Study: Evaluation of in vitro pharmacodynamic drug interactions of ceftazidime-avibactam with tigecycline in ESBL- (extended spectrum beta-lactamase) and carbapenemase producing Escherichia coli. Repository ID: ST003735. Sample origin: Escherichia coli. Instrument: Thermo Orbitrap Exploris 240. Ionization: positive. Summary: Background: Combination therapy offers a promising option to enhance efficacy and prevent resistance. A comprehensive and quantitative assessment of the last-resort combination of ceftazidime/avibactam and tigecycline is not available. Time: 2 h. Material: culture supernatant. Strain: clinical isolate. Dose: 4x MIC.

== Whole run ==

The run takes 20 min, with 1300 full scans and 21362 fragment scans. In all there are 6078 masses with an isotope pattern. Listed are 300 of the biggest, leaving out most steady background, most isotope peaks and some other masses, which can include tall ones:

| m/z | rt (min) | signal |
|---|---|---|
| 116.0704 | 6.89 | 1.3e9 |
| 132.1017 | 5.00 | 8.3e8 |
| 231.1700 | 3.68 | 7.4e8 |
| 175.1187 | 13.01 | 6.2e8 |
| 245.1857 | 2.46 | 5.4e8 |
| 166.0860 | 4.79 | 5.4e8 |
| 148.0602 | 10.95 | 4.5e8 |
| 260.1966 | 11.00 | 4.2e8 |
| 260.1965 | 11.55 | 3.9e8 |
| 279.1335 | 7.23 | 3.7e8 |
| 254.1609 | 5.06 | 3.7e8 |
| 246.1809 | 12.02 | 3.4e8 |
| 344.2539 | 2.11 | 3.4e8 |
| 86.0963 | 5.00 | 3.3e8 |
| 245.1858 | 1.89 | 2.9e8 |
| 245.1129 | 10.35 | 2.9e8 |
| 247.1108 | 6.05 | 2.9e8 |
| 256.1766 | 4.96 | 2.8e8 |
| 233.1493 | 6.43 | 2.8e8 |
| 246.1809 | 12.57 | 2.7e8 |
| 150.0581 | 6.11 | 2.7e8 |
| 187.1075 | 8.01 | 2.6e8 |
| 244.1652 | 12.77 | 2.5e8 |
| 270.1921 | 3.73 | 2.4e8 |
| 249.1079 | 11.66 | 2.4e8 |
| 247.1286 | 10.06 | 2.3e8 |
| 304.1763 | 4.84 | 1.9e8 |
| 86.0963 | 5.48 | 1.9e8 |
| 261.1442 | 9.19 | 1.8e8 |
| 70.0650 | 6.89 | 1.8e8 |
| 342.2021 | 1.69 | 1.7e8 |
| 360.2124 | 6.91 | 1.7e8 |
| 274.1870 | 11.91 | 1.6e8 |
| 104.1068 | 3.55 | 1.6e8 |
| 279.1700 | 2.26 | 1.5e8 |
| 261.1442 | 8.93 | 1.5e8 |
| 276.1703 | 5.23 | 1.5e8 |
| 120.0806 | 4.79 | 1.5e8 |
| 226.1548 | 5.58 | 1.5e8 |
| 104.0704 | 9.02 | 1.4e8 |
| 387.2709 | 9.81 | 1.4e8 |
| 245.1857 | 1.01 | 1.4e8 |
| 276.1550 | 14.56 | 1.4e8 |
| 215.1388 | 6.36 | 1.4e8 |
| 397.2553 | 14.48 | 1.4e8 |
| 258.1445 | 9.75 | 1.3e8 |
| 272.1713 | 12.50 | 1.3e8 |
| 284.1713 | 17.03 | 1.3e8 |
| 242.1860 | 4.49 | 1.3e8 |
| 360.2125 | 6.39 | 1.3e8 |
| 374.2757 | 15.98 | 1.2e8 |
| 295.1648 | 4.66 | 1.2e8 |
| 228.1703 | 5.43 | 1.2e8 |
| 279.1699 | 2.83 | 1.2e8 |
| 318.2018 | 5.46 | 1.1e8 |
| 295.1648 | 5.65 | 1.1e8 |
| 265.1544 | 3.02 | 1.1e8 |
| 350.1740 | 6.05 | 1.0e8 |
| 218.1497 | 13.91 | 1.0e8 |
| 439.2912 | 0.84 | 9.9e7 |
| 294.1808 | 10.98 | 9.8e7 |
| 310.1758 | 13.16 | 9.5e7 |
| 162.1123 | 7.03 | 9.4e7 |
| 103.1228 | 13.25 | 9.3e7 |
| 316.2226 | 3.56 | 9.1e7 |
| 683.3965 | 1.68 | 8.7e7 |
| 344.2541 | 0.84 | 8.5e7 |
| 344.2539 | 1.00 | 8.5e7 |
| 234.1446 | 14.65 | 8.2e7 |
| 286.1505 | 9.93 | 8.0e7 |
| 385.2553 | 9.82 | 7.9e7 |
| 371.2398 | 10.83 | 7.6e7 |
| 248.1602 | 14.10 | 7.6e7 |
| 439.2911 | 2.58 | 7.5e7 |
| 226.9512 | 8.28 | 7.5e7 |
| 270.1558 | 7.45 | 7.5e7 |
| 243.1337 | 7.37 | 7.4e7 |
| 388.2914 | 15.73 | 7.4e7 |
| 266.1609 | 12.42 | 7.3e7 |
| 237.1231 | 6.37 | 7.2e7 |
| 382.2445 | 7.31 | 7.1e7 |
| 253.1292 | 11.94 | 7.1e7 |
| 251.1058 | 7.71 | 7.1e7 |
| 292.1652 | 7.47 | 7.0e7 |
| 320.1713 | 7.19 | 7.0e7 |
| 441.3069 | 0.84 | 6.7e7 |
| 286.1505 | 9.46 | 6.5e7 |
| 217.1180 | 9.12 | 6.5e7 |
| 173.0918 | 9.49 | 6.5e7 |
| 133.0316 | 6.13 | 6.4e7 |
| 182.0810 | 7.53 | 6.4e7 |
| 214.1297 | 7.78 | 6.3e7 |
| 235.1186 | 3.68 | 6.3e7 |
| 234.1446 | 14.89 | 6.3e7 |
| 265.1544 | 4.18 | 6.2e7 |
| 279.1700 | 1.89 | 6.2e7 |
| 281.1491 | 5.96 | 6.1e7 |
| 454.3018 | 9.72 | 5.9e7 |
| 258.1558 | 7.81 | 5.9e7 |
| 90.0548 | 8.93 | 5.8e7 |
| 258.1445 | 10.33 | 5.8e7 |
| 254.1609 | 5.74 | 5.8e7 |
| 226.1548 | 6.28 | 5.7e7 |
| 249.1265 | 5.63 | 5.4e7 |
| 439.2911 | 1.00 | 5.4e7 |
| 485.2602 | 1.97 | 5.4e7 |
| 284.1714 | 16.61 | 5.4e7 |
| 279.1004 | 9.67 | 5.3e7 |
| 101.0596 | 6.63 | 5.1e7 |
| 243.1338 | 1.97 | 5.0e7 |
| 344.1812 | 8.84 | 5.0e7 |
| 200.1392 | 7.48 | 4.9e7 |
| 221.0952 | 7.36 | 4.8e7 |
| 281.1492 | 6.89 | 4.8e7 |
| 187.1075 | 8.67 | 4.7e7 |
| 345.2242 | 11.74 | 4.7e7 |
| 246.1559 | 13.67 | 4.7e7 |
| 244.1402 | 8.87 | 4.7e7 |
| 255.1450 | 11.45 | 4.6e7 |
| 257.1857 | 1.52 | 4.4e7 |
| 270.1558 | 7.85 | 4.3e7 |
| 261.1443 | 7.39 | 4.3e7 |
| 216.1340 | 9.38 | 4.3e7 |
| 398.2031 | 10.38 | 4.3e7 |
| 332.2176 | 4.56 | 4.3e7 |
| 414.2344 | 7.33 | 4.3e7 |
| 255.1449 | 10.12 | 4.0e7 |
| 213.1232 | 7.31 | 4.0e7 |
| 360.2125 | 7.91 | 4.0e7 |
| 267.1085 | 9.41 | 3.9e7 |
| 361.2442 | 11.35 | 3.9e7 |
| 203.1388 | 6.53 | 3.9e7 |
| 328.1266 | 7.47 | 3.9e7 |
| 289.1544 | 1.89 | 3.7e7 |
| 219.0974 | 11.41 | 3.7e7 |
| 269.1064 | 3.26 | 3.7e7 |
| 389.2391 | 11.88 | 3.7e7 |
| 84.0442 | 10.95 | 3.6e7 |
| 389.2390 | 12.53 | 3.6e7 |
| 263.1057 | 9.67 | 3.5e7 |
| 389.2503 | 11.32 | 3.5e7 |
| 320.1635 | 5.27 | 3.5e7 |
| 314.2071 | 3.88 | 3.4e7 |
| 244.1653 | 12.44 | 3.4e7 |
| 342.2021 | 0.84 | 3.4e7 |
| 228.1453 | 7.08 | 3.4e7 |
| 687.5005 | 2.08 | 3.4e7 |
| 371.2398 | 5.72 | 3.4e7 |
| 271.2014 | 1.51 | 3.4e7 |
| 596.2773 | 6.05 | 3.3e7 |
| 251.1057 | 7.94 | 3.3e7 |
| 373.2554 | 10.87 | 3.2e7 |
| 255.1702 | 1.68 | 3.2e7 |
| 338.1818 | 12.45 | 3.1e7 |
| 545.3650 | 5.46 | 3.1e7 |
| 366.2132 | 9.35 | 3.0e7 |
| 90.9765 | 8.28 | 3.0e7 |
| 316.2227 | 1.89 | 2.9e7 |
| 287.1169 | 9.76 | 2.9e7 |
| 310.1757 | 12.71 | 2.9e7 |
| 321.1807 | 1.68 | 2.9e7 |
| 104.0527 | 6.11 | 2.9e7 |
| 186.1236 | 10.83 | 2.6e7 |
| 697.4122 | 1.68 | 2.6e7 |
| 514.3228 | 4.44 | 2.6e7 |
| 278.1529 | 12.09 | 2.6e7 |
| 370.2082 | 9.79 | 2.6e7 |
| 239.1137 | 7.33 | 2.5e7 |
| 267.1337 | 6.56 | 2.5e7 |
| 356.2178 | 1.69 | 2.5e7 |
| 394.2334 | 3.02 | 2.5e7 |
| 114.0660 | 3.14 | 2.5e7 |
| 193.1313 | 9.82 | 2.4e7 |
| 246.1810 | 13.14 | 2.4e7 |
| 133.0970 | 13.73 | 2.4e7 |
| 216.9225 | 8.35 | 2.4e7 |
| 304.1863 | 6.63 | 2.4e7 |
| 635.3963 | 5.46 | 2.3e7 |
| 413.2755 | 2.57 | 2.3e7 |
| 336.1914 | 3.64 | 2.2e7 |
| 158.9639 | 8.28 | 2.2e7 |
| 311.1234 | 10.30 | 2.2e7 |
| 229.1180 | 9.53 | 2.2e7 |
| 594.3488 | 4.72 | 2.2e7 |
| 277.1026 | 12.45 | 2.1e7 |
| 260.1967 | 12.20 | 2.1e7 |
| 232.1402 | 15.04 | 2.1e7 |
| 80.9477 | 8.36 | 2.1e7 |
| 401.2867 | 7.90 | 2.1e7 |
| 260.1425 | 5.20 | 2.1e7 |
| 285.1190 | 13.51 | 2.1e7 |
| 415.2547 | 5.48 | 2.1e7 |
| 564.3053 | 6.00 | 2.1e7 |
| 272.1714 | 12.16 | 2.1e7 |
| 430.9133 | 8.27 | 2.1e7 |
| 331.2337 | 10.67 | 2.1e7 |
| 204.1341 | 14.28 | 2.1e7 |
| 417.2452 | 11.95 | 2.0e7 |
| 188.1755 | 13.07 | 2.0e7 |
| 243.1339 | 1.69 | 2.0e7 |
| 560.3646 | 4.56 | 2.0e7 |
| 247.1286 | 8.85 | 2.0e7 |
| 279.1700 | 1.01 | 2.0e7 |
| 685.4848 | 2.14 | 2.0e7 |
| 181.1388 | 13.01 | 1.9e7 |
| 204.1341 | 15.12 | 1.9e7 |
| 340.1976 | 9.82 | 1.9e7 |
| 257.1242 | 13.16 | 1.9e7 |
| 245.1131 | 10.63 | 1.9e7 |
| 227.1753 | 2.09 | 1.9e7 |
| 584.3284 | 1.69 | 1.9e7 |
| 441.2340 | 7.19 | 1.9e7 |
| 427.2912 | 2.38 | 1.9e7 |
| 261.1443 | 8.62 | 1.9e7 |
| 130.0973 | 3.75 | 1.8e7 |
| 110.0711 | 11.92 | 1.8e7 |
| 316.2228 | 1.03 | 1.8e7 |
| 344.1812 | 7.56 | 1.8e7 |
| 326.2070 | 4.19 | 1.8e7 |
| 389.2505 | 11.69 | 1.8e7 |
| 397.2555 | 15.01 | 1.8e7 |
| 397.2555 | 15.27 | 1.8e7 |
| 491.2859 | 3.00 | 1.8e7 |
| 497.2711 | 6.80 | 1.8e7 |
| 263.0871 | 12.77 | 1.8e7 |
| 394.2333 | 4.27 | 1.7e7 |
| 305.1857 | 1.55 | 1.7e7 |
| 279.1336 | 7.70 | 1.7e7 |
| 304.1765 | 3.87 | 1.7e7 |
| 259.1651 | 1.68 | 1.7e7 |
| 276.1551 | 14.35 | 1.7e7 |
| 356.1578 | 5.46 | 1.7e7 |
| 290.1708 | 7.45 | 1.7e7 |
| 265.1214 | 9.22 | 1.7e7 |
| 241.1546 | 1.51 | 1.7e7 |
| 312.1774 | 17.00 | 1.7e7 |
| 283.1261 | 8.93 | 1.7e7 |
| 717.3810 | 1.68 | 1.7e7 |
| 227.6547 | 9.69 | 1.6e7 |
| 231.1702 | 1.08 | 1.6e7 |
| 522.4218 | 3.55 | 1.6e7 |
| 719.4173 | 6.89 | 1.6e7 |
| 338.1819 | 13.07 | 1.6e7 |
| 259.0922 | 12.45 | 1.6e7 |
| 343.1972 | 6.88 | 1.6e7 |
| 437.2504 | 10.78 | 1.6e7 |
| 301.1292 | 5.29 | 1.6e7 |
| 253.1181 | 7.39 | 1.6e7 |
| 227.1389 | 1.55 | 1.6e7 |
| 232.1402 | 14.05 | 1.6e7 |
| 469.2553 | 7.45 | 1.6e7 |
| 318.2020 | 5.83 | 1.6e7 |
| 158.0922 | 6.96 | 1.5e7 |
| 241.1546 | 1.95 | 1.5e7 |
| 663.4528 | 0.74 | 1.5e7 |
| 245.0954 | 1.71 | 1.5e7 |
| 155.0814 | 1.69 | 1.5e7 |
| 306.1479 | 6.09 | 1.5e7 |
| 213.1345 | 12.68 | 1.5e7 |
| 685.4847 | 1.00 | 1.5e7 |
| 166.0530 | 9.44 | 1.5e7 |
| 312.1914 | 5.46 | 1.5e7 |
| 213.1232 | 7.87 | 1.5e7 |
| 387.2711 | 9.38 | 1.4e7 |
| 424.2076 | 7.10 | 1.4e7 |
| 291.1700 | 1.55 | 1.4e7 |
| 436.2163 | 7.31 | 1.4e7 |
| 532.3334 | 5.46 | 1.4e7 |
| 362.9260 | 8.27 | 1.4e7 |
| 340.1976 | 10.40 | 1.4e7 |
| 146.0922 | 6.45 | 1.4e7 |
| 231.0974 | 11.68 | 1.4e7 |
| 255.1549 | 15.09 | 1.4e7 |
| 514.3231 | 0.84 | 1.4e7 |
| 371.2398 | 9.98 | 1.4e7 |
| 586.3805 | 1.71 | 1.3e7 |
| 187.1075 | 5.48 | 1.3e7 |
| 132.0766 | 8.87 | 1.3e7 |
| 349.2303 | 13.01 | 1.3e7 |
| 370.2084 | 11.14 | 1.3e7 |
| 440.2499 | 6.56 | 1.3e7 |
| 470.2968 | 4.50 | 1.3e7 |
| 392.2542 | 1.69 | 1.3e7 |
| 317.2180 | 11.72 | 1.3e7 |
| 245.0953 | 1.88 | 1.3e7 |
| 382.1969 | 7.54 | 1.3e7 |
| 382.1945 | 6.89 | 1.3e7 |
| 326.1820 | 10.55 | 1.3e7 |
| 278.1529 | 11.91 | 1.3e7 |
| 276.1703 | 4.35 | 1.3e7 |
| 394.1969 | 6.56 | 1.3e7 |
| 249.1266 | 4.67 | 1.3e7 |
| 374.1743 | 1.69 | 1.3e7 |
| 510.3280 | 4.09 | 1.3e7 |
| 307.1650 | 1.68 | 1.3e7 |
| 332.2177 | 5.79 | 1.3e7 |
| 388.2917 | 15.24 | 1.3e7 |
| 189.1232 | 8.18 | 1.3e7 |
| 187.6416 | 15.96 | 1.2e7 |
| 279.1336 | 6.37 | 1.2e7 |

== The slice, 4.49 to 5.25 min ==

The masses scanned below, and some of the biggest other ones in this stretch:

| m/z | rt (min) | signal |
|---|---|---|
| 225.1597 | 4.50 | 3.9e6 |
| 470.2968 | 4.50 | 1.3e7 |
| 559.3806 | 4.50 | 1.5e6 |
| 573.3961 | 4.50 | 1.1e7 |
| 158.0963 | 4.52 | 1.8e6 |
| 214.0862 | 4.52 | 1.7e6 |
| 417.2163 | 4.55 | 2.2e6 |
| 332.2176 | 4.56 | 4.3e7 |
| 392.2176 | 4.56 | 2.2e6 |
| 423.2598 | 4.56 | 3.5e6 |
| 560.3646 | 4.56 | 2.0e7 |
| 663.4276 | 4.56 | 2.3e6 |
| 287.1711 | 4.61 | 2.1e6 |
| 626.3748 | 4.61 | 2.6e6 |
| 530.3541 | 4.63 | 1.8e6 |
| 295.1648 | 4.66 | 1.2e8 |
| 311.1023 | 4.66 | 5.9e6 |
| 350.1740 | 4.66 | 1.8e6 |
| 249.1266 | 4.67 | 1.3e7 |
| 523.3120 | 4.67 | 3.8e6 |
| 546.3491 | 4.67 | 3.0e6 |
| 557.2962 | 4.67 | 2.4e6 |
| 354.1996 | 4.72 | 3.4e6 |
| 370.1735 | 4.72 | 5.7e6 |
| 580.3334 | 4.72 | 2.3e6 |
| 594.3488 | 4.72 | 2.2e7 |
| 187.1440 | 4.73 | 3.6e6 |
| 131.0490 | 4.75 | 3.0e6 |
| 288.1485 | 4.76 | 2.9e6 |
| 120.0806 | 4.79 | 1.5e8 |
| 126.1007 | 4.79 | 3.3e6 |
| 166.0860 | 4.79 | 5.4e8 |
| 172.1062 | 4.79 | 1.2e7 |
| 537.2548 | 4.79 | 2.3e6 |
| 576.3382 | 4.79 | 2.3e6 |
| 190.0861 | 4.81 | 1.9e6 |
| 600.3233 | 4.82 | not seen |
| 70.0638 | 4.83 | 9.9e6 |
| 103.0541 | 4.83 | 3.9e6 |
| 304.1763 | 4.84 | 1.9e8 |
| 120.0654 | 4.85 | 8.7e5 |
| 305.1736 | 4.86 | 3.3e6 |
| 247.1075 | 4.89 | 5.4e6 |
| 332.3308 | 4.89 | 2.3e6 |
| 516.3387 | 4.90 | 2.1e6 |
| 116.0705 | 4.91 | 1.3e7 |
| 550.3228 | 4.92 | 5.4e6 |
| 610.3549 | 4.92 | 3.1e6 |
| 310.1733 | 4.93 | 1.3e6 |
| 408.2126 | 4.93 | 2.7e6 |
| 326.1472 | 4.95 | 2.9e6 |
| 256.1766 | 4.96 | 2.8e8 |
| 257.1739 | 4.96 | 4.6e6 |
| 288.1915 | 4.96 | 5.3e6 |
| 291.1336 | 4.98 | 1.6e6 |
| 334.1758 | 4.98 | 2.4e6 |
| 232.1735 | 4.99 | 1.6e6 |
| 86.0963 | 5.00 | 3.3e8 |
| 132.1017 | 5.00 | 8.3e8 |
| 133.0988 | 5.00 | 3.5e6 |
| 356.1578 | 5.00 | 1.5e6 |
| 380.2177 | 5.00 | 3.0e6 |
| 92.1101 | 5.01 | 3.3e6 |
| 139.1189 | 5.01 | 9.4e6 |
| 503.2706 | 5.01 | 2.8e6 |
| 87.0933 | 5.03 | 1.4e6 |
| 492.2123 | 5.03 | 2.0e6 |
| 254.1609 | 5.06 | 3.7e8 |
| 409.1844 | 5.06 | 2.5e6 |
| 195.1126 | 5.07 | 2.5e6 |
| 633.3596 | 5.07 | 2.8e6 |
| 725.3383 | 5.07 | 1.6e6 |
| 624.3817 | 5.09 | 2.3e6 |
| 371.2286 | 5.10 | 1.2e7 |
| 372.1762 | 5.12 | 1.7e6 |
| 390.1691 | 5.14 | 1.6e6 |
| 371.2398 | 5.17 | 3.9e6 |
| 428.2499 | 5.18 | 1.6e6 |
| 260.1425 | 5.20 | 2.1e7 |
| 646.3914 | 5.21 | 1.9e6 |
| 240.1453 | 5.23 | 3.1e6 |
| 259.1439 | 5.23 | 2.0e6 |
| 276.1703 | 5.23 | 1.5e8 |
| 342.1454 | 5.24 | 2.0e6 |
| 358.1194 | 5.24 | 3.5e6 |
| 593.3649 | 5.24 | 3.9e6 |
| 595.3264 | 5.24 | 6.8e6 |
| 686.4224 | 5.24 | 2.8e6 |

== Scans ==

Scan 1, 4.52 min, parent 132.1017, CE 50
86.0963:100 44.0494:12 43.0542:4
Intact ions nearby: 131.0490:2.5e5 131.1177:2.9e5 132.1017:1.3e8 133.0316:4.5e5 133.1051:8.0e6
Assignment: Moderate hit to Leucine, CC(C)CC(N)C(=O)O; C6H13NO2 as [M+H]+. The formula is firmer than the structure. The isomer Norleucine (CCCCC(N)C(=O)O) fits about as well. Compound class: Carboxylic acids and derivatives.
Peak assignments:
  m/z 43.0542 C3H7+ (C3H7NO2 lost)
  m/z 44.0494 C2H6N+ (C4H8O2 lost)
  m/z 86.0963 C5H12N+ (CH2O2 lost)

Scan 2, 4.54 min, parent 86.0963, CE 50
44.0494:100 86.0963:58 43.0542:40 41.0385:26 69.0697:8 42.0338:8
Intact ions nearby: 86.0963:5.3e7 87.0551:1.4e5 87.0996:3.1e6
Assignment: Elutes with scan 1, whose fragments include this mass, so it may be a piece formed before the scan. From this scan alone: Ion formula C5H12N+; adduct and structure open. Possibly formed in the source. (p = 1.00).
Peak assignments:
  m/z 41.0385 C3H5+ (C2H7N lost)
  m/z 42.0338 C2H4N+ (C3H8 lost)
  m/z 43.0542 C3H7+ (C2H5N lost)
  m/z 44.0494 C2H6N+ (C3H6 lost)
  m/z 69.0697 C5H9+ (NH3 lost)
  m/z 86.0963 C5H12N+ (precursor)

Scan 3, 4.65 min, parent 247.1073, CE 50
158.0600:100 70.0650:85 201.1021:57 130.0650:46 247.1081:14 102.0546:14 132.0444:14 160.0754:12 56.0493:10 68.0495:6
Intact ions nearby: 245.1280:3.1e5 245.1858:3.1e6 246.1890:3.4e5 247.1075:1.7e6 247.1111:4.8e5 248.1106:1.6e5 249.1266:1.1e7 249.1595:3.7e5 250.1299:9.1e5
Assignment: Likely formula C13H14N2O3 ([M+H]+, ion C13H15N2O3+). (p = 0.97). Likely class: Carboxylic acids and derivatives.
Possible structures for C13H14N2O3 [M+H]+ (probability):
  0.10 CC1NC(C(=O)O)CC12C(=O)Nc1ccccc12 (in silico)
  0.03 CC1NC(C)C2(OC1=O)C(=O)Nc1ccccc12 (in silico)
  0.87 other
Peak assignments:
  m/z 56.0493 C3H6N+ (C10H9NO3 lost)
  m/z 68.0495 C4H6N+ (C9H9NO3 lost)
  m/z 70.0650 C4H8N+ (C9H7NO3 lost)
  m/z 102.0546 C4H8NO2+ (C9H7NO lost)
  m/z 130.0650 C9H8N+ (C4H7NO3 lost)
  m/z 132.0444 C8H6NO+ (C5H9NO2 lost)
  m/z 158.0600 C10H8NO+ (C3H7NO2 lost)
  m/z 160.0754 C10H10NO+ (C3H5NO2 lost)
  m/z 201.1021 C12H13N2O+ (CH2O2 lost)
  m/z 247.1081 C13H15N2O3+ (precursor)

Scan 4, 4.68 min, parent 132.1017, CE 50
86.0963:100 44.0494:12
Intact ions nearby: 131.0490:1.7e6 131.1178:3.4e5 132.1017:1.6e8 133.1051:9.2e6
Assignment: Level 3: C6H13NO2 | [M+H]+ | Leucine or isomer | CC(C)CC(N)C(=O)O Ambiguous: Norleucine (CCCCC(N)C(=O)O) fits too. Belongs to Carboxylic acids and derivatives.
Peak assignments:
  m/z 44.0494 C2H6N+ (C4H8O2 lost)
  m/z 86.0963 C5H12N+ (CH2O2 lost)

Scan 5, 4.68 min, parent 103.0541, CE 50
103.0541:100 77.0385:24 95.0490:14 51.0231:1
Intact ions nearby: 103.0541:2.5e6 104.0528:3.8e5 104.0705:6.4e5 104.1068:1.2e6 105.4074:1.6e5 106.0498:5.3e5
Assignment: Ion formula C8H7+; adduct and structure open. (p = 1.00).
Peak assignments:
  m/z 77.0385 C6H5+ (C2H2 lost)
  m/z 103.0541 C8H7+ (precursor)

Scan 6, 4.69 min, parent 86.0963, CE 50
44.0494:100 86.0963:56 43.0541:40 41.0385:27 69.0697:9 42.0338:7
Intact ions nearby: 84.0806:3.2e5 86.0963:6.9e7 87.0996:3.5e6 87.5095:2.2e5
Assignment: Appears at about the same time as scan 1, whose fragments include this mass, so it may be a piece broken off in the ion source. Going by this scan only: Ion formula C5H12N+; adduct and structure open. Possibly formed in the source. (p = 1.00).
Peak assignments:
  m/z 41.0385 C3H5+ (C2H7N lost)
  m/z 42.0338 C2H4N+ (C3H8 lost)
  m/z 43.0541 C3H7+ (C2H5N lost)
  m/z 44.0494 C2H6N+ (C3H6 lost)
  m/z 69.0697 C5H9+ (NH3 lost)
  m/z 86.0963 C5H12N+ (precursor)

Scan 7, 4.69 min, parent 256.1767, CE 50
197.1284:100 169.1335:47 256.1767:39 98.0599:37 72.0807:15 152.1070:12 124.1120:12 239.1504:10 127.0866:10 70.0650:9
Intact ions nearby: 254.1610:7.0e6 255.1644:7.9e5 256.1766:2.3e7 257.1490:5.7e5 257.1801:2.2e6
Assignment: Likely formula C11H21N5O2 ([M+H]+, ion C11H22N5O2+). (p = 0.99). Likely class: Carboxylic acids and derivatives.
Possible structures for C11H21N5O2 [M+H]+ (probability):
  0.20 CC(C)C1NC(=O)C(CCCNC(=N)N)NC1=O (in silico)
  0.80 other
Peak assignments:
  m/z 70.0650 C4H8N+ (C7H14N4O2 lost)
  m/z 72.0807 C4H10N+ (C7H12N4O2 lost)
  m/z 98.0599 C5H8NO+ (C6H14N4O lost)
  m/z 124.1120 C8H14N+ (C3H8N4O2 lost)
  m/z 127.0866 C6H11N2O+ (C5H11N3O lost)
  m/z 152.1070 C9H14NO+ (C2H8N4O lost)
  m/z 169.1335 C9H17N2O+ (C2H5N3O lost)
  m/z 197.1284 C10H17N2O2+ (CH5N3 lost)
  m/z 239.1504 C11H19N4O2+ (NH3 lost)
  m/z 256.1767 C11H22N5O2+ (precursor)

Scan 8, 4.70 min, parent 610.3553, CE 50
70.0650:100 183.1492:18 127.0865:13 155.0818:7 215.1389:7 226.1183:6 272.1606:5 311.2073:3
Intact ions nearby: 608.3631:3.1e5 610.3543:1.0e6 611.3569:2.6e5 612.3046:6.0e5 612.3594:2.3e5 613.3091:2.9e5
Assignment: Likely formula C28H47N7O8 ([M+H]+, ion C28H48N7O8+). (p = 0.98). Likely class: Polypeptides.
Peak assignments:
  m/z 70.0650 C4H8N+
  m/z 127.0865 C6H11N2O+
  m/z 155.0818 C7H11N2O2+
  m/z 183.1492 C10H19N2O+
  m/z 215.1389 C10H19N2O3+
  m/z 226.1183 C10H16N3O3+
  m/z 272.1606 C12H22N3O4+

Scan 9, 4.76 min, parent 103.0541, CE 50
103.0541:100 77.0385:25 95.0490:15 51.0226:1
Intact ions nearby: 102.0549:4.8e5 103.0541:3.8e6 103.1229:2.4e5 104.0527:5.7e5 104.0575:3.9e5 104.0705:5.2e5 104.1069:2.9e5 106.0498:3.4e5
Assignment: Ion formula C8H7+; adduct and structure open. (p = 1.00).
Peak assignments:
  m/z 77.0385 C6H5+ (C2H2 lost)
  m/z 103.0541 C8H7+ (precursor)

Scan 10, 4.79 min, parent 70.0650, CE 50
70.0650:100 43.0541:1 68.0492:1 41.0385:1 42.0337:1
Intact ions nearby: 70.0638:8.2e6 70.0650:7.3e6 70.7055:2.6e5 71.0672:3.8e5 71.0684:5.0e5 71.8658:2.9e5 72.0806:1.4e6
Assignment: Likely formula C4H7N ([M+H]+, ion C4H8N+). (p = 0.88).
Possible structures for C4H7N [M+H]+ (probability):
  0.21 1-Pyrroline, C1=NCCC1
  0.79 other
Peak assignments:
  m/z 41.0385 C3H5+ (CH3N lost)
  m/z 42.0337 C2H4N+ (C2H4 lost)
  m/z 43.0541 C3H7+ (HCN lost)
  m/z 70.0650 C4H8N+ (precursor)

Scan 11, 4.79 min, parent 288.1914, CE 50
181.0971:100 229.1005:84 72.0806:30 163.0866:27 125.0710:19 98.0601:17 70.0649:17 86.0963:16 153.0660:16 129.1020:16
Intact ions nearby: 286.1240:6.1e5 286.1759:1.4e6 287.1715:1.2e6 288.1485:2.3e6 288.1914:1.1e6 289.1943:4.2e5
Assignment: Small ions: 129.1020 C6H13N2O+, 125.0710 C6H9N2O+, 98.0601 C5H8NO+, 86.0963 C5H12N+, 72.0806 C4H10N+, 70.0649 C4H8N+. Possible markers: 86.0963 (leucine or isoleucine immonium), 70.0649 (proline immonium). The spectrum may be mixed.

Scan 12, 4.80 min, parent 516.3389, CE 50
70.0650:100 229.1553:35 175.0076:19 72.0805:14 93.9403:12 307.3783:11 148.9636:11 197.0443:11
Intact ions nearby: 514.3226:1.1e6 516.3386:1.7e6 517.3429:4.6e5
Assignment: Small ions: 72.0805 C4H10N+, 70.0650 C4H8N+. Possible markers: 70.0650 (proline immonium).

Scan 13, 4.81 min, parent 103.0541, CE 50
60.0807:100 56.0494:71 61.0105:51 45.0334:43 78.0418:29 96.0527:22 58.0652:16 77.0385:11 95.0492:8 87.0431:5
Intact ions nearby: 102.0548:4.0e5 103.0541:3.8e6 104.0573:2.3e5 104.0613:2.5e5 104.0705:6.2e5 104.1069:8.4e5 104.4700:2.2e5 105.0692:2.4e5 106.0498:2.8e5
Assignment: Ion formula C8H7+; adduct and structure open. A better scan would help confirm this. Much of the strong signal is not assigned to this ion.

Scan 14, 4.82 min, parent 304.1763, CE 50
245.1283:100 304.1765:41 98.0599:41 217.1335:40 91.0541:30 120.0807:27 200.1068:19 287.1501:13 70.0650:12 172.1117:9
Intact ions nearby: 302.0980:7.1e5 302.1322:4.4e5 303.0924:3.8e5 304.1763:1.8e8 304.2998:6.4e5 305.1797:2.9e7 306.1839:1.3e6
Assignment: [M+H]+ of C15H21N5O2; probably N=C(N)NCCCC1NC(=O)C(Cc2ccccc2)NC1=O or a near isomer. (p = 0.77). Likely class: Carboxylic acids and derivatives.
Peak assignments:
  m/z 70.0650 C4H8N+
  m/z 91.0541 C7H7+
  m/z 98.0599 C5H8NO+
  m/z 120.0807 C8H10N+ (C7H12N4O2 lost)
  m/z 172.1117 C12H14N+ (C3H8N4O2 lost)
  m/z 200.1068 C13H14NO+ (C2H8N4O lost)
  m/z 217.1335 C13H17N2O+ (C2H5N3O lost)
  m/z 245.1283 C14H17N2O2+ (CH5N3 lost)
  m/z 287.1501 C15H19N4O2+ (NH3 lost)
  m/z 304.1765 C15H22N5O2+ (precursor)

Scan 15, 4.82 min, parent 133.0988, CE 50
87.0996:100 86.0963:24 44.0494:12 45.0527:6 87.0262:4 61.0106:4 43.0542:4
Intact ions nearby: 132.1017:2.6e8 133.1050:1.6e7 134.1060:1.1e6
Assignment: Small ions: 86.0963 C5H12N+, 44.0494 C2H6N+. Possible markers: 86.0963 (leucine or isoleucine immonium). The spectrum may be mixed.

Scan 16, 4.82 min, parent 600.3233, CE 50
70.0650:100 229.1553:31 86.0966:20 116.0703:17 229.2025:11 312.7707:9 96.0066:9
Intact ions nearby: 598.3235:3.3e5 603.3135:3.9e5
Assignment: Best ion formula, uncertain: C27H46N5O10+. (p = 0.72).
Peak assignments:
  m/z 70.0650 C4H8N+
  m/z 86.0966 C5H12N+
  m/z 116.0703 C5H10NO2+
  m/z 229.1553 C11H21N2O3+
  m/z 229.2025 C11H25N4O+

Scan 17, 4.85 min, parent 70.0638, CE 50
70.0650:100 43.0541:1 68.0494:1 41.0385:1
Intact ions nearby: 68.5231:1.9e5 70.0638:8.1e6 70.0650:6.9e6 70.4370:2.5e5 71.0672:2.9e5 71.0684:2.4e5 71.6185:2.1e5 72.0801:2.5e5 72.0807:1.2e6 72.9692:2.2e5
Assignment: Best ion formula, uncertain: C4H8N+. (p = 0.88).
Peak assignments:
  m/z 41.0385 C3H5+ (CH3N lost)
  m/z 43.0541 C3H7+ (HCN lost)
  m/z 70.0650 C4H8N+ (precursor)

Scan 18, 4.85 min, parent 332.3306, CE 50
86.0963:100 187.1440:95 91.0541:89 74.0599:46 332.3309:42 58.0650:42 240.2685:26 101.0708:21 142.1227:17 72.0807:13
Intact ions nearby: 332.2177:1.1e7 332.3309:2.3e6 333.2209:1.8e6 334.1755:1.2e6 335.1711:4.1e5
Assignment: [M]+ of C23H42N; probably Benzyl-dimethyl-tetradecylammonium, CCCCCCCCCCCCCC[N+](C)(C)Cc1ccccc1 or a near isomer. (p = 0.74) Likely class: Benzene and substituted derivatives. The spectrum may be mixed.
Peak assignments:
  m/z 58.0650 C3H8N+
  m/z 72.0807 C4H10N+
  m/z 86.0963 C5H12N+
  m/z 91.0541 C7H7+
  m/z 240.2685 C16H34N+ (C7H8 lost)
  m/z 332.3309 C23H42N+ (precursor)

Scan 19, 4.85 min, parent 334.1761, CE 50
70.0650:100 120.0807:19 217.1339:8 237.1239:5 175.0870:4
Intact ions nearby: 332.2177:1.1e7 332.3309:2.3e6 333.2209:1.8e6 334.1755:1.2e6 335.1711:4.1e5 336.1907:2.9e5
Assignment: [M+H]+ of C17H23N3O4; a weak lead is Pro-Phe-Ala, CC(NC(=O)C(Cc1ccccc1)NC(=O)C1CCCN1)C(=O)O or something close to it. (p = 0.69).
Peak assignments:
  m/z 70.0650 C4H8N+
  m/z 120.0807 C8H10N+
  m/z 217.1339 C13H17N2O+ (C4H7NO3 lost)
  m/z 237.1239 C12H17N2O3+ (C5H7NO lost)

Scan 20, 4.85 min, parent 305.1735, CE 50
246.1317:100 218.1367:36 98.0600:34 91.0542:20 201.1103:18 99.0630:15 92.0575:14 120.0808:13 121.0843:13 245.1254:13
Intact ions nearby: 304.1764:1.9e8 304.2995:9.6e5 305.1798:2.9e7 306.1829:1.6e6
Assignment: Small ions: 120.0808 C8H10N+, 98.0600 C5H8NO+, 91.0542 C7H7+. Possible markers: 91.0542 (benzyl or tropylium). The spectrum may be mixed.

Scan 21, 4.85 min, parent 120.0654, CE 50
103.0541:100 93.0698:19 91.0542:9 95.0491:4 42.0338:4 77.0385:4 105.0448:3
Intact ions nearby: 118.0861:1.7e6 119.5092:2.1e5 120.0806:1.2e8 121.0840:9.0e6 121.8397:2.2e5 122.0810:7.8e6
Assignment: Ion formula C4H10NO3+; adduct and structure open. A better scan would help confirm this. The spectrum may be mixed.

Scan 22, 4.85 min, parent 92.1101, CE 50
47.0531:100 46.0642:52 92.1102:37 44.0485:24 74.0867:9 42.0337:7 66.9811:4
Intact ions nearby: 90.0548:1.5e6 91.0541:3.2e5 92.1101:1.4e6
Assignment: Mass differences fit C2H7N to 47.0531.

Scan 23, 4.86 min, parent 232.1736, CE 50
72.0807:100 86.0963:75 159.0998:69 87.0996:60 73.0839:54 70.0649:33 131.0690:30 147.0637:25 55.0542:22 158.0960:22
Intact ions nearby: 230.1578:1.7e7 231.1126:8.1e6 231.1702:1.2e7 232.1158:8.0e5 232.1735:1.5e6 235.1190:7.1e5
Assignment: Ion formula C11H23N2O3+; adduct and structure open. The selected precursor is its M+1 isotope peak.

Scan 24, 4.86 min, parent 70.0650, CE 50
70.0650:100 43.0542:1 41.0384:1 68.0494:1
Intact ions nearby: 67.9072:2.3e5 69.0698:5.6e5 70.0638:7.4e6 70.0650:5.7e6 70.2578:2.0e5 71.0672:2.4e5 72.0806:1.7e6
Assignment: Ion formula C4H8N+; adduct and structure open. (p = 0.99).
Peak assignments:
  m/z 41.0384 C3H5+ (CH3N lost)
  m/z 43.0542 C3H7+ (HCN lost)
  m/z 70.0650 C4H8N+ (precursor)

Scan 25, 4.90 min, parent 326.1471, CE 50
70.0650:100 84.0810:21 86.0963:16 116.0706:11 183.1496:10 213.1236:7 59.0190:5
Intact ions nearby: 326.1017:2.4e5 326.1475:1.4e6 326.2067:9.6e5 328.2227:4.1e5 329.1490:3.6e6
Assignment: Best ion formula, uncertain: C13H25KN3O4+. This ion alone may not settle the call. (p = 0.67).
Peak assignments:
  m/z 70.0650 C4H8N+
  m/z 84.0810 C5H10N+
  m/z 86.0963 C5H12N+
  m/z 116.0706 C5H10NO2+
  m/z 183.1496 C10H19N2O+ (C3H6KNO3 lost)
  m/z 213.1236 C10H17N2O3+ (C3H8KNO lost)

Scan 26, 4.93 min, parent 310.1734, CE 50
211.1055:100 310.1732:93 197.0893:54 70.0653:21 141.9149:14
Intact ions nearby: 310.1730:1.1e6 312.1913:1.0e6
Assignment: Elutes with scan 25, and together they fit one molecule, C13H25N3O4, as [M+K]+ there and [M+Na]+ here. So this ion is probably C13H25N3NaO4+.
Peak assignments:
  m/z 70.0653 C4H8N+
  m/z 197.0893 C7H14N2NaO3+ (C6H11NO lost)
  m/z 211.1055 C8H16N2NaO3+ (C5H9NO lost)
  m/z 310.1732 C13H25N3NaO4+ (precursor)

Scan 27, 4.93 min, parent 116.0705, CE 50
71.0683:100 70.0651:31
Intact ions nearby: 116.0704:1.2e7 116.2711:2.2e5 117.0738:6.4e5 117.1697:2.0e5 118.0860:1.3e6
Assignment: Likely formula C5H9NO2 ([M+H]+, ion C5H10NO2+). Much of the strong signal is not assigned to this ion.

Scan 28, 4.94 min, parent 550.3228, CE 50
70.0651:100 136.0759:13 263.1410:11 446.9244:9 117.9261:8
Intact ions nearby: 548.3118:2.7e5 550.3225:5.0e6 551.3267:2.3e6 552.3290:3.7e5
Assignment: Small ions: 136.0759 C8H10NO+, 70.0651 C4H8N+. Possible markers: 70.0651 (proline immonium).

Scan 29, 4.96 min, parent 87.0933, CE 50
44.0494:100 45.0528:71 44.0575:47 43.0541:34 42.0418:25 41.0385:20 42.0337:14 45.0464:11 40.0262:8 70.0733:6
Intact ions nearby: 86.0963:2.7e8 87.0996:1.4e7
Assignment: The ion at 44.0494 would be the monomer if this is a proton-bound dimer. Small ions: 44.0494 C2H6N+, 43.0541 C3H7+, 42.0337 C2H4N+, 41.0385 C3H5+. The spectrum may be mixed.

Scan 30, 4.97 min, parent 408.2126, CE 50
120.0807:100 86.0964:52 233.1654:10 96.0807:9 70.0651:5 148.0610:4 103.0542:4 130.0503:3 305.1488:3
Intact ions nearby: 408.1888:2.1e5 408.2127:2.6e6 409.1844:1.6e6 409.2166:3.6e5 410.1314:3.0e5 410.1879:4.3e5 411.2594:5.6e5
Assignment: Likely formula C20H29N3O6 ([M+H]+, ion C20H30N3O6+). (p = 0.96). Likely class: Polypeptides.
Possible structures for C20H29N3O6 [M+H]+ (probability):
  0.28 Leu-Phe-Glu, CC(C)CC(N)C(=O)NC(Cc1ccccc1)C(=O)NC(CCC(=O)O)C(=O)O
  0.17 Ile-Phe-Glu, CCC(C)C(N)C(=O)NC(Cc1ccccc1)C(=O)NC(CCC(=O)O)C(=O)O
  0.55 other
Peak assignments:
  m/z 70.0651 C4H8N+
  m/z 86.0964 C5H12N+
  m/z 96.0807 C6H10N+
  m/z 120.0807 C8H10N+
  m/z 148.0610 C5H10NO4+
  m/z 233.1654 C14H21N2O+ (C6H9NO5 lost)

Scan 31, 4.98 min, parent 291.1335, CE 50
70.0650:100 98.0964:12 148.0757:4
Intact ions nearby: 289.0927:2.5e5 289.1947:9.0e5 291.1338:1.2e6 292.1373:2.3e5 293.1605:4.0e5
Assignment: Likely formula C15H18N2O4 ([M+H]+, ion C15H19N2O4+). (p = 0.97). Likely class: Carboxylic acids and derivatives.
Peak assignments:
  m/z 70.0650 C4H8N+
  m/z 98.0964 C6H12N+ (C9H7NO4 lost)
  m/z 148.0757 C9H10NO+ (C6H9NO3 lost)

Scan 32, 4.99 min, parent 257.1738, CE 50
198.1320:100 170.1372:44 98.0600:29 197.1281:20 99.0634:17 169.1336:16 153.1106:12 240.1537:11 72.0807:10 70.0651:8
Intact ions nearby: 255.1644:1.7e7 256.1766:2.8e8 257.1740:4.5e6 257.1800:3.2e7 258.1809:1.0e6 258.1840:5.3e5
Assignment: Small ions: 72.0807 C4H10N+, 70.0651 C4H8N+. The spectrum may be mixed.

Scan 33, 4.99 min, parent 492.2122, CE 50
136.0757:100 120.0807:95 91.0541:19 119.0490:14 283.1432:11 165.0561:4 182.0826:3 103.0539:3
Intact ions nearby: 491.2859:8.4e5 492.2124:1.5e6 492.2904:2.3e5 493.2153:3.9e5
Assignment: Likely formula C27H29N3O6 ([M+H]+, ion C27H30N3O6+). (p = 1.00). Likely class: Polypeptides.
Possible structures for C27H29N3O6 [M+H]+ (probability):
  0.26 Tyr-Phe-Tyr, NC(Cc1ccc(O)cc1)C(=O)NC(Cc1ccccc1)C(=O)NC(Cc1ccc(O)cc1)C(=O)O
  0.19 Phe-Tyr-Tyr, NC(Cc1ccccc1)C(=O)NC(Cc1ccc(O)cc1)C(=O)NC(Cc1ccc(O)cc1)C(=O)O
  0.55 other
Peak assignments:
  m/z 91.0541 C7H7+
  m/z 119.0490 C8H7O+
  m/z 120.0807 C8H10N+
  m/z 136.0757 C8H10NO+
  m/z 283.1432 C17H19N2O2+

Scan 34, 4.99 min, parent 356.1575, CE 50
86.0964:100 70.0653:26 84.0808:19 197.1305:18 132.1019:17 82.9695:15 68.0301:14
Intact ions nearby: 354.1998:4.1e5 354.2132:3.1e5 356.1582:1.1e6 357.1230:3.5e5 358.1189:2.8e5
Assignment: Comes out with scan 19, and the two masses fit one molecule, C17H23N3O4, as [M+H]+ there and [M+Na]+ here. [M+Na]+ of C17H23N3O4; a weak lead is Pro-Phe-Ala, CC(NC(=O)C(Cc1ccccc1)NC(=O)C1CCCN1)C(=O)O or something close to it. This ion alone may not settle the call. (p = 0.63).
Peak assignments:
  m/z 70.0653 C4H8N+
  m/z 84.0808 C5H10N+
  m/z 86.0964 C5H12N+
  m/z 132.1019 C6H14NO2+

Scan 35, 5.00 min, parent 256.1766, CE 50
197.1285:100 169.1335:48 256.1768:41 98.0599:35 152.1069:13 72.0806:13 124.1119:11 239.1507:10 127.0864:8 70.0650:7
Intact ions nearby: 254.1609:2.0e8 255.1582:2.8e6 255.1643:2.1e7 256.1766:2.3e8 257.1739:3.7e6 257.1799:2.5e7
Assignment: Ion formula C11H22N5O2+; adduct and structure open. (p = 0.99). Likely class: Carboxylic acids and derivatives.
Peak assignments:
  m/z 70.0650 C4H8N+ (C7H14N4O2 lost)
  m/z 72.0806 C4H10N+ (C7H12N4O2 lost)
  m/z 98.0599 C5H8NO+ (C6H14N4O lost)
  m/z 124.1119 C8H14N+ (C3H8N4O2 lost)
  m/z 127.0864 C6H11N2O+ (C5H11N3O lost)
  m/z 152.1069 C9H14NO+ (C2H8N4O lost)
  m/z 169.1335 C9H17N2O+ (C2H5N3O lost)
  m/z 197.1285 C10H17N2O2+ (CH5N3 lost)
  m/z 239.1507 C11H19N4O2+ (NH3 lost)
  m/z 256.1768 C11H22N5O2+ (precursor)

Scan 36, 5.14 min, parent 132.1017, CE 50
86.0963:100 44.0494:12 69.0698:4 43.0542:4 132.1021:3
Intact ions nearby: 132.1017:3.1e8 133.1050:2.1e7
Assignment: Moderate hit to Leucine, CC(C)CC(N)C(=O)O; C6H13NO2 as [M+H]+. The formula is firmer than the structure. Alternative with the same formula: Norleucine (CCCCC(N)C(=O)O). Class: Organic acids and derivatives > Carboxylic acids and derivatives.
Peak assignments:
  m/z 43.0542 C3H7+ (C3H7NO2 lost)
  m/z 44.0494 C2H6N+ (C4H8O2 lost)
  m/z 69.0698 C5H9+ (CH5NO2 lost)
  m/z 86.0963 C5H12N+ (CH2O2 lost)
  m/z 132.1021 C6H14NO2+ (precursor)

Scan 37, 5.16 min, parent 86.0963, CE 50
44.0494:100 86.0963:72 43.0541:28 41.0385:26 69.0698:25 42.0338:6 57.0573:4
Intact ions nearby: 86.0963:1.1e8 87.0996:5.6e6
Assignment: This mass peaks at the same time as that of scan 1, which has this ion among its fragments, so it may be a piece broken off in the ion source. Without that clue: Ion formula C5H12N+; adduct and structure open. (p = 1.00).
Peak assignments:
  m/z 41.0385 C3H5+ (C2H7N lost)
  m/z 42.0338 C2H4N+ (C3H8 lost)
  m/z 43.0541 C3H7+ (C2H5N lost)
  m/z 44.0494 C2H6N+ (C3H6 lost)
  m/z 69.0698 C5H9+ (NH3 lost)
  m/z 86.0963 C5H12N+ (precursor)

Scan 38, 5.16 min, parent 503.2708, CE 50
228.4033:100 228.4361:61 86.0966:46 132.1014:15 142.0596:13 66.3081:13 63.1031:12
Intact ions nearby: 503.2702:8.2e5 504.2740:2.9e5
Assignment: Best ion formula, uncertain: C22H39N4O9+. A better scan would help confirm this. Much of the strong signal is not assigned to this ion.

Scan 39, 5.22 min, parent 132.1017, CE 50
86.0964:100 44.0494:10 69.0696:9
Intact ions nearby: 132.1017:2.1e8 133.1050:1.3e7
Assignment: Level 3: C6H13NO2 | [M+H]+ | Leucine or isomer | CC(C)CC(N)C(=O)O The isomer Norleucine (CCCCC(N)C(=O)O) fits about as well. Belongs to Organic acids and derivatives / Carboxylic acids and derivatives.
Peak assignments:
  m/z 44.0494 C2H6N+ (C4H8O2 lost)
  m/z 69.0696 C5H9+ (CH5NO2 lost)
  m/z 86.0964 C5H12N+ (CH2O2 lost)

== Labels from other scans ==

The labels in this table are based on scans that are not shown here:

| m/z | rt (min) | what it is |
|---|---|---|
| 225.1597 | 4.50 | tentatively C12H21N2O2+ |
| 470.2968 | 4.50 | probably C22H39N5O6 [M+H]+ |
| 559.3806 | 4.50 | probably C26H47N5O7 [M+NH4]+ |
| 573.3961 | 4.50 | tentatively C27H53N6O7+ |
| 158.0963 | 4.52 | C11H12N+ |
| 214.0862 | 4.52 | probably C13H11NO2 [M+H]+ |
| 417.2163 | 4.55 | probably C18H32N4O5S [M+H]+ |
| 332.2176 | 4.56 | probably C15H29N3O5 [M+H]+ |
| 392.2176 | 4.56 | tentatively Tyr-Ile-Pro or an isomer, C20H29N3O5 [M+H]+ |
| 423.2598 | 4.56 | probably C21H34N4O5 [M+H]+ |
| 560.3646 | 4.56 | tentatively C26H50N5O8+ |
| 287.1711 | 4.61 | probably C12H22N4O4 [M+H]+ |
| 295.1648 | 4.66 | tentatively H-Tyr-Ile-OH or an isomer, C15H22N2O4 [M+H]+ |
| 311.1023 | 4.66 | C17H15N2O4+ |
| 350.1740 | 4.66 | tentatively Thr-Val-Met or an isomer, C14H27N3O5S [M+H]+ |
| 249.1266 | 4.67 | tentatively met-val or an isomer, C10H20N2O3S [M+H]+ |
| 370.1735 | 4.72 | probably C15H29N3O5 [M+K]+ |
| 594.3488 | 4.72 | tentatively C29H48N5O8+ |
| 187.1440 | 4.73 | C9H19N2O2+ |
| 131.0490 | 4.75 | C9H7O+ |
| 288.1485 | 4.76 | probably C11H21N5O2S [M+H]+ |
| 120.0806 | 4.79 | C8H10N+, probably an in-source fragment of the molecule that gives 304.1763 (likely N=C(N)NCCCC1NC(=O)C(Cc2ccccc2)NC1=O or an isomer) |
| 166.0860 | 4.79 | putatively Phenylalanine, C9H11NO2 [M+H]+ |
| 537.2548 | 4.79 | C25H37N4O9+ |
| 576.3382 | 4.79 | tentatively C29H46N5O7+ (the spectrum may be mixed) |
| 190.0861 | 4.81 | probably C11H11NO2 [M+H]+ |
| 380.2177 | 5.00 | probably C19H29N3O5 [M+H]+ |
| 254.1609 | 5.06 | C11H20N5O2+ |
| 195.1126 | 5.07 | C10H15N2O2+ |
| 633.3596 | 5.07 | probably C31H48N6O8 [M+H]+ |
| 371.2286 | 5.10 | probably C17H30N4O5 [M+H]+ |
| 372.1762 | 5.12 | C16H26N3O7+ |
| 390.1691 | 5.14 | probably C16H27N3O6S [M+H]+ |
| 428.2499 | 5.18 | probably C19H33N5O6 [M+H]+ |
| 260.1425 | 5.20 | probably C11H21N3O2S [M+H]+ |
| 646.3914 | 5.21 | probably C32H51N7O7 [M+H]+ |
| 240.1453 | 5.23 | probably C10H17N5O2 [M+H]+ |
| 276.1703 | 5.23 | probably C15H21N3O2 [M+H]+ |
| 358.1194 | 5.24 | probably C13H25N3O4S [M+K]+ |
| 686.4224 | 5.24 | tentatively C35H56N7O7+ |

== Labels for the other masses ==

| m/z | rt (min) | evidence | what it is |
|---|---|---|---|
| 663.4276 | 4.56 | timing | probably [2M+H]+ of the molecule that gives 332.2176 (C15H29N3O5) |
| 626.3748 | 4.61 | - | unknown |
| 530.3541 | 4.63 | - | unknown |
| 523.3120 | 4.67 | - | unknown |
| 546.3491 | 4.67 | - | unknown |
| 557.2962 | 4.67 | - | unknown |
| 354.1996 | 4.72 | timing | probably [M+Na]+ of the molecule that gives 370.1735 (C15H29N3O5) |
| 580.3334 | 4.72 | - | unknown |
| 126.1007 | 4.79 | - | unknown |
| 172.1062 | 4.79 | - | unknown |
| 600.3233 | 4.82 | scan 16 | tentatively C27H46N5O10+ (not in the survey scan, so doubtful) |
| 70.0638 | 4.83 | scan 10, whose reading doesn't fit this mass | unknown |
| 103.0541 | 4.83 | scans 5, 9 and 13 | C8H7+ |
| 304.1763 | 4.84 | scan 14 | likely N=C(N)NCCCC1NC(=O)C(Cc2ccccc2)NC1=O or an isomer, C15H21N5O2 [M+H]+ |
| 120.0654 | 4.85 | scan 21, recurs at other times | probably C4H10NO3+ (the spectrum may be mixed) (perhaps background, or a peak's tail) |
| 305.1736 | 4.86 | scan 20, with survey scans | probably an isotope peak of 304.1763 |
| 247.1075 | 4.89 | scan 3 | probably C13H14N2O3 [M+H]+ |
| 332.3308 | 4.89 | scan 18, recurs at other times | likely Benzyl-dimethyl-tetradecylammonium or an isomer, C23H42N [M]+ (the spectrum may be mixed), usually a lab contaminant (perhaps background, or a peak's tail) |
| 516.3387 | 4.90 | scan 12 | unknown |
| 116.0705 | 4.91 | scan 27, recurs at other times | probably C5H9NO2 [M+H]+ (the spectrum may be mixed) (perhaps background, or a peak's tail) |
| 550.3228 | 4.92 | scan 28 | unknown |
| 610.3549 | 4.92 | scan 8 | probably C28H47N7O8 [M+H]+ |
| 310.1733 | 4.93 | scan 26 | probably C13H25N3O4 [M+Na]+ |
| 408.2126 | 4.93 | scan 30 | probably C20H29N3O6 [M+H]+ |
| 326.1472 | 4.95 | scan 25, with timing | probably [M+K]+ of the molecule that gives 310.1733 (C13H25N3O4) |
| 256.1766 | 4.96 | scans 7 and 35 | probably C11H21N5O2 [M+H]+ |
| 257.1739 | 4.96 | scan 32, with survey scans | probably an isotope peak of 256.1766 |
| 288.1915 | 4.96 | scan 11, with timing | probably [M+H]+ of the molecule that gives 310.1733 (C13H25N3O4) |
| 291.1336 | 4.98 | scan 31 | probably C15H18N2O4 [M+H]+ |
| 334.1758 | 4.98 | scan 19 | tentatively Pro-Phe-Ala or an isomer, C17H23N3O4 [M+H]+ |
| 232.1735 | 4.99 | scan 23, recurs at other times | perhaps an isotope peak of C11H23N2O3+ (perhaps background, or a peak's tail) |
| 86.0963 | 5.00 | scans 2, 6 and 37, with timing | C5H12N+, probably an in-source fragment of the molecule that gives 132.1017 (tentatively Leucine or an isomer) |
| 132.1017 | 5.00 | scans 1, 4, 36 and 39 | tentatively Leucine or an isomer, C6H13NO2 [M+H]+ |
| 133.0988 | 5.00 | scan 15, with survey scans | probably an isotope peak of 132.1017 |
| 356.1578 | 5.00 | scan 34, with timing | probably [M+Na]+ of the molecule that gives 334.1758 (tentatively Pro-Phe-Ala or an isomer) |
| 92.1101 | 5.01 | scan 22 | unknown |
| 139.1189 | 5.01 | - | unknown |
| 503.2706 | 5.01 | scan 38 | tentatively C22H39N4O9+ (the spectrum may be mixed) |
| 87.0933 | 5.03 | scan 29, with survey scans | probably an isotope peak of 86.0963 |
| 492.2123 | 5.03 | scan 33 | probably C27H29N3O6 [M+H]+ |
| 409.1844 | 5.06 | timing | probably [M+K]+ of the molecule that gives 371.2286 (C17H30N4O5) |
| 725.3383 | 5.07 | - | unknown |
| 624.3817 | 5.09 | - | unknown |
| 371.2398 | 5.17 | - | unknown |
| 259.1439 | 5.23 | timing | probably [M+H-NH3]+ of the molecule that gives 276.1703 (C15H21N3O2) |
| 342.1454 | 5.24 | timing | probably [M+Na]+ of the molecule that gives 358.1194 (C13H25N3O4S) |
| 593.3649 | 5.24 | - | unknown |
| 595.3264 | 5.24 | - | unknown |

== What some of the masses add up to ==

- At 4.56 min, 2 masses probably come from one molecule, C15H29N3O5: 332.2176 [M+H]+ and 663.4276 [2M+H]+.
- At 4.72 min, 2 masses probably come from one molecule, C15H29N3O5: 370.1735 [M+K]+ and 354.1996 [M+Na]+.
- At 4.84 min, 2 masses probably come from one molecule, likely N=C(N)NCCCC1NC(=O)C(Cc2ccccc2)NC1=O or an isomer (C15H21N5O2): 304.1763 [M+H]+ and 120.0806 fragment.
- At 4.93 min, 3 masses probably come from one molecule, C13H25N3O4: 310.1733 [M+Na]+, 288.1915 [M+H]+ and 326.1472 [M+K]+.
- At 4.98 min, 2 masses probably come from one molecule, tentatively Pro-Phe-Ala or an isomer (C17H23N3O4): 334.1758 [M+H]+ and 356.1578 [M+Na]+.
- At 5.00 min, 2 masses probably come from one molecule, tentatively Leucine or an isomer (C6H13NO2): 132.1017 [M+H]+ and 86.0963 fragment.
- At 5.10 min, 2 masses probably come from one molecule, C17H30N4O5: 371.2286 [M+H]+ and 409.1844 [M+K]+.
- At 5.23 min, 2 masses probably come from one molecule, C15H21N3O2: 276.1703 [M+H]+ and 259.1439 [M+H-NH3]+.
- At 5.24 min, 2 masses probably come from one molecule, C13H25N3O4S: 358.1194 [M+K]+ and 342.1454 [M+Na]+.